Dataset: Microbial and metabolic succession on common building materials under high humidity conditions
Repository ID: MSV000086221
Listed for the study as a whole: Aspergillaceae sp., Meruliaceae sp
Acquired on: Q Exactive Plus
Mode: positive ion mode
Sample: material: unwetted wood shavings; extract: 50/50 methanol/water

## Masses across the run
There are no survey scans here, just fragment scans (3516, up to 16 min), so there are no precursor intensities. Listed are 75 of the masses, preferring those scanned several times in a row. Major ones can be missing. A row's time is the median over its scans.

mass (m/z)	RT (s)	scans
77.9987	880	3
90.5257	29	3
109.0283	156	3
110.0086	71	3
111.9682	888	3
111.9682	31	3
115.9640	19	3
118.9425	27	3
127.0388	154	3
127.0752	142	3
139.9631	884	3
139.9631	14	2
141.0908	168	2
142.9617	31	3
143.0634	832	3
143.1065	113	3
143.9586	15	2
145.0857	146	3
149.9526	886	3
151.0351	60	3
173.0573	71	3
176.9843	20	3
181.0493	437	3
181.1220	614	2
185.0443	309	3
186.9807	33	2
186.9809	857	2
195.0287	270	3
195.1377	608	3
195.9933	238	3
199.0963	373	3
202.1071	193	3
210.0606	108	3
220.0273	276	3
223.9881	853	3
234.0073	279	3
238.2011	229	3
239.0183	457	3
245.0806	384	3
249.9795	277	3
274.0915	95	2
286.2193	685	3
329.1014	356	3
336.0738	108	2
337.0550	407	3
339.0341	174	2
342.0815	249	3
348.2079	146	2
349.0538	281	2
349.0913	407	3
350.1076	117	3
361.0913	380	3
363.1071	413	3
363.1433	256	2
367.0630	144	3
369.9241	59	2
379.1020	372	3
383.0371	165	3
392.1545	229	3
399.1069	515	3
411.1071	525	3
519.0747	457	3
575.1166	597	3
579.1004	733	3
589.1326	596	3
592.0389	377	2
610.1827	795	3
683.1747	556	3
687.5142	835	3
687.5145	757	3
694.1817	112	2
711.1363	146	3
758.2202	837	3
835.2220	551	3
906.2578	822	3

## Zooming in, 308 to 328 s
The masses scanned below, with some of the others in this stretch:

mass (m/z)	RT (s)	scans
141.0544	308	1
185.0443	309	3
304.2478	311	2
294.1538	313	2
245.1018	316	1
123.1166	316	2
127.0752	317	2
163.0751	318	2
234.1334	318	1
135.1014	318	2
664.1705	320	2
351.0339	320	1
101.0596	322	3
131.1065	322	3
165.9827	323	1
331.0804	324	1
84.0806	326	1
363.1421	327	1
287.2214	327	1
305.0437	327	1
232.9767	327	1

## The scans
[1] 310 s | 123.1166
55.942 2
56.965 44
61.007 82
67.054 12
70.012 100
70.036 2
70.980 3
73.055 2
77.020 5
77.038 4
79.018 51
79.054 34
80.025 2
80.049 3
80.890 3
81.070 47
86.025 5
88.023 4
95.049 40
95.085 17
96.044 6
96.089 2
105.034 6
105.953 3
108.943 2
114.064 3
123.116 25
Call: Best ion formula, uncertain: C9H15+. This spectrum alone may not be enough to confirm it.

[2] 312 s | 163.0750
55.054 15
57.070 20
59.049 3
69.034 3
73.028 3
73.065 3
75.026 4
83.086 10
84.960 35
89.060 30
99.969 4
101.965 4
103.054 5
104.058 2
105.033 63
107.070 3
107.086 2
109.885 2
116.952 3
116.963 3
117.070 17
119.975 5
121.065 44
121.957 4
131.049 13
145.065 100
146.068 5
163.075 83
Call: Composition C10H11O2+; not identified further.
Fragment ions: 163.075 precursor | 145.065 C10H9O+ (loss of H2O) | 131.049 C9H7O+ (loss of CH4O) | 121.065 C8H9O+ (loss of C2H2O) | 117.070 C9H9+ (loss of CH2O2) | 105.033 C7H5O+ (loss of C3H6O) | 103.054 C8H7+ (loss of C2H4O2) | 55.054 C4H7+

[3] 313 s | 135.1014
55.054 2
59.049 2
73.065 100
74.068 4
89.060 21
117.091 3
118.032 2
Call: Composition C6H15O3+; not identified further. Class: Organooxygen compounds.
Fragment ions: 89.060 C4H9O2+ (loss of C2H6O) | 73.065 C4H9O+ (loss of C2H6O2)

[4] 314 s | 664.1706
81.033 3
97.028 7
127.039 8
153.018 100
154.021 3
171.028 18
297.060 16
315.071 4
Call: C26H34NO19+; most likely C26H30O19 as [M+NH4]+. No structure assigned.
Chance of each structure for C26H30O19 [M+NH4]+: O=C(OCC1OC(OC2(CO)OC(COC(=O)c3cc(O)c(O)c(O)c3)C(O)C2O)C(O)C(O)C1O)c1cc(O)c(O)c(O)c1, p=0.21 | other, p=0.79
Fragment ions: 315.071 C13H15O9+ | 297.060 C13H13O8+ | 171.028 C7H7O5+ | 153.018 C7H5O4+ | 127.039 C6H7O3+ | 97.028 C5H5O2+

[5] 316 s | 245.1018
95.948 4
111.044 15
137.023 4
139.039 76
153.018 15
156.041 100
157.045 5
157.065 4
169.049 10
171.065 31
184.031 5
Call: C11H17O6+; most likely C11H16O6 as [M+H]+. No structure assigned.
Chance of each structure for C11H16O6 [M+H]+: 3-(4-hydroxy-3,5-dimethoxyphenoxy)propane-1,2-diol, COc1cc(OCC(O)CO)cc(OC)c1O, p=0.15 | COc1cc(O)cc(OC)c1OCC(O)CO (in silico), p=0.03 | other, p=0.82
Fragment ions: 171.065 C8H11O4+ (loss of C3H6O2) | 169.049 C8H9O4+ (loss of C3H8O2) | 156.041 C7H8O4+• | 139.039 C7H7O3+ | 111.044 C6H7O2+

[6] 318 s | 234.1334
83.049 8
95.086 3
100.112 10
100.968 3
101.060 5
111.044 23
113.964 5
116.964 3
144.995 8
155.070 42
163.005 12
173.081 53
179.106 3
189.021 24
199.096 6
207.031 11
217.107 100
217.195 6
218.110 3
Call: Composition C10H20NO5+; not identified further.
Fragment ions: 217.107 C10H17O5+ (loss of NH3) | 199.096 C10H15O4+ (loss of H2O + NH3) | 173.081 C8H13O4+ (loss of C2H7NO) | 155.070 C8H11O3+ | 111.044 C6H7O2+ | 101.060 C5H9O2+ | 83.049 C5H7O+

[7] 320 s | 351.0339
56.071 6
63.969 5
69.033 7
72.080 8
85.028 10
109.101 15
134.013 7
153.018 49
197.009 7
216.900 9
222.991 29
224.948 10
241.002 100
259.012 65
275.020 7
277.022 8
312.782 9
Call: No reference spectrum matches. No formula scored well. Low-mass fragments fit 109.101 C8H13+, 85.028 C4H5O2+, 72.080 C4H10N+, 69.033 C4H5O+.

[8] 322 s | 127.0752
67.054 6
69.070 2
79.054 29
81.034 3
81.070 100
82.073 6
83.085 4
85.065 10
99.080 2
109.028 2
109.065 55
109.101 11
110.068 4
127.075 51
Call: Composition C7H11O2+; not identified further.
Fragment ions: 127.075 precursor | 109.065 C7H9O+ (loss of H2O) | 85.065 C5H9O+ (loss of C2H2O) | 81.070 C6H9+ (loss of CH2O2) | 79.054 C6H7+ (loss of CH4O2) | 67.054 C5H7+ (loss of C2H4O2)

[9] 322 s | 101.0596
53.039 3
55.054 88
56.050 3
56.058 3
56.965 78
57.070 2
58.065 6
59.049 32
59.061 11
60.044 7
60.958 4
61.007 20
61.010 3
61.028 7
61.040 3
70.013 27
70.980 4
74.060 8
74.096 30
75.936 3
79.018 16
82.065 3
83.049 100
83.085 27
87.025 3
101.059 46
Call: Composition C5H9O2+; not identified further. May be an in-source fragment.
Fragment ions: 101.059 precursor | 83.049 C5H7O+ (loss of H2O) | 61.028 C2H5O2+ (loss of C3H4) | 59.049 C3H7O+ (loss of C2H2O) | 55.054 C4H7+ (loss of CH2O2)

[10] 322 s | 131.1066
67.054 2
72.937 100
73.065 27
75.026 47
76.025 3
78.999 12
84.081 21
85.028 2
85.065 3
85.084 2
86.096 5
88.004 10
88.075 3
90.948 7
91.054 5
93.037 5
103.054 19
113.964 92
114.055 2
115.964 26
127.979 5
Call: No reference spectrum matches. No formula scored well. Low-mass fragments fit 86.096 C5H12N+, 84.081 C5H10N+, 73.065 C4H9O+.

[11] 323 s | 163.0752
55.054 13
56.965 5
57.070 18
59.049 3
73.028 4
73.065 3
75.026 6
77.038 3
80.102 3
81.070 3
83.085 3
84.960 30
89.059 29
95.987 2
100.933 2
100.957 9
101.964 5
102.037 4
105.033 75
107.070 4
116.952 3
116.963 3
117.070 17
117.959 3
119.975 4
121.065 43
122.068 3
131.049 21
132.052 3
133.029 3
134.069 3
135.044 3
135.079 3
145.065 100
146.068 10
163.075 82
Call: Composition C10H11O2+; not identified further. May be an in-source fragment.
Fragment ions: 163.075 precursor | 145.065 C10H9O+ (loss of H2O) | 131.049 C9H7O+ (loss of CH4O) | 121.065 C8H9O+ (loss of C2H2O) | 117.070 C9H9+ (loss of CH2O2) | 105.033 C7H5O+ (loss of C3H6O) | 55.054 C4H7+

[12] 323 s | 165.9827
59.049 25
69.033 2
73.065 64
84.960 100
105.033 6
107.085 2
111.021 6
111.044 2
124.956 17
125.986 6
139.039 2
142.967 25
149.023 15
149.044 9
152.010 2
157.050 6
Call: Likely inorganic or metal-containing ion.

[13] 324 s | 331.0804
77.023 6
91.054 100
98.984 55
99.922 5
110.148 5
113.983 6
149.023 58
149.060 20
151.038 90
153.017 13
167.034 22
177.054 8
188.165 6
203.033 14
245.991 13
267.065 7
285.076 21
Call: Composition C17H15O7+; not identified further.
Fragment ions: 285.076 C16H13O5+ (loss of CH2O2) | 267.065 C16H11O4+ (loss of CH2O2 + H2O) | 203.033 C11H7O4+ | 177.054 C10H9O3+ | 167.034 C8H7O4+ | 153.017 C7H5O4+ | 151.038 C8H7O3+ | 149.060 C9H9O2+ | 149.023 C8H5O3+ | 91.054 C7H7+ | 77.023 C2H5O3+

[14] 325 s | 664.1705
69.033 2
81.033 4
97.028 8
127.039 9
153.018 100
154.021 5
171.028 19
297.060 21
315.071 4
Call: C26H34NO19+; most likely C26H30O19 as [M+NH4]+. No structure assigned.
Chance of each structure for C26H30O19 [M+NH4]+: O=C(OCC1OC(OC2(CO)OC(COC(=O)c3cc(O)c(O)c(O)c3)C(O)C2O)C(O)C(O)C1O)c1cc(O)c(O)c(O)c1, p=0.21 | other, p=0.79
Fragment ions: 297.060 C13H13O8+ | 171.028 C7H7O5+ | 153.018 C7H5O4+ | 127.039 C6H7O3+ | 97.028 C5H5O2+ | 81.033 C5H5O+

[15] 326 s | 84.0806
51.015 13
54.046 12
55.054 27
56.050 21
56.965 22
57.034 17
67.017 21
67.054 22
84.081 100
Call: Composition C5H10N+; not identified further.
Fragment ions: 84.081 precursor | 67.054 C5H7+ (loss of NH3) | 56.050 C3H6N+ (loss of C2H4) | 55.054 C4H7+ (loss of CH3N)

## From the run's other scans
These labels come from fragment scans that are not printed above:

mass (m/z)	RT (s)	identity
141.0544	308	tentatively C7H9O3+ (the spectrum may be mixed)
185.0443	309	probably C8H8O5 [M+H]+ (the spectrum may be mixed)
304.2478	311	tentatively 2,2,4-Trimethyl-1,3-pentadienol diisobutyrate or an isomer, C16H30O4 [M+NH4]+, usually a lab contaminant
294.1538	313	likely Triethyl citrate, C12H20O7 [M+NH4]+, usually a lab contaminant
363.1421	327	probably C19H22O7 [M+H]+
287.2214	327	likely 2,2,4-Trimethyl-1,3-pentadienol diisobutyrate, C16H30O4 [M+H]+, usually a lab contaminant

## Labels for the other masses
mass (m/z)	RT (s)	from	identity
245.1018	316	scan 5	probably C11H16O6 [M+H]+
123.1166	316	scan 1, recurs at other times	tentatively C9H15+ (perhaps background, or a peak's tail)
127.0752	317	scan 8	C7H11O2+
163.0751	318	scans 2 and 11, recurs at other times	C10H11O2+ (perhaps background, or a peak's tail)
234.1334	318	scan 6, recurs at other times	C10H20NO5+ (perhaps background, or a peak's tail)
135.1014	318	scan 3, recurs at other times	C6H15O3+ (perhaps background, or a peak's tail)
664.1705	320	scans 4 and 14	probably C26H30O19 [M+NH4]+
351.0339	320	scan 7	no label
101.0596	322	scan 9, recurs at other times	C5H9O2+ (perhaps background, or a peak's tail)
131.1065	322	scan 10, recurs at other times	no label (perhaps background, or a peak's tail)
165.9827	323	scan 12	probably an inorganic or metal-containing ion
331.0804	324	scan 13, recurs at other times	C17H15O7+ (perhaps background, or a peak's tail)
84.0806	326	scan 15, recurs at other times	C5H10N+ (perhaps background, or a peak's tail)
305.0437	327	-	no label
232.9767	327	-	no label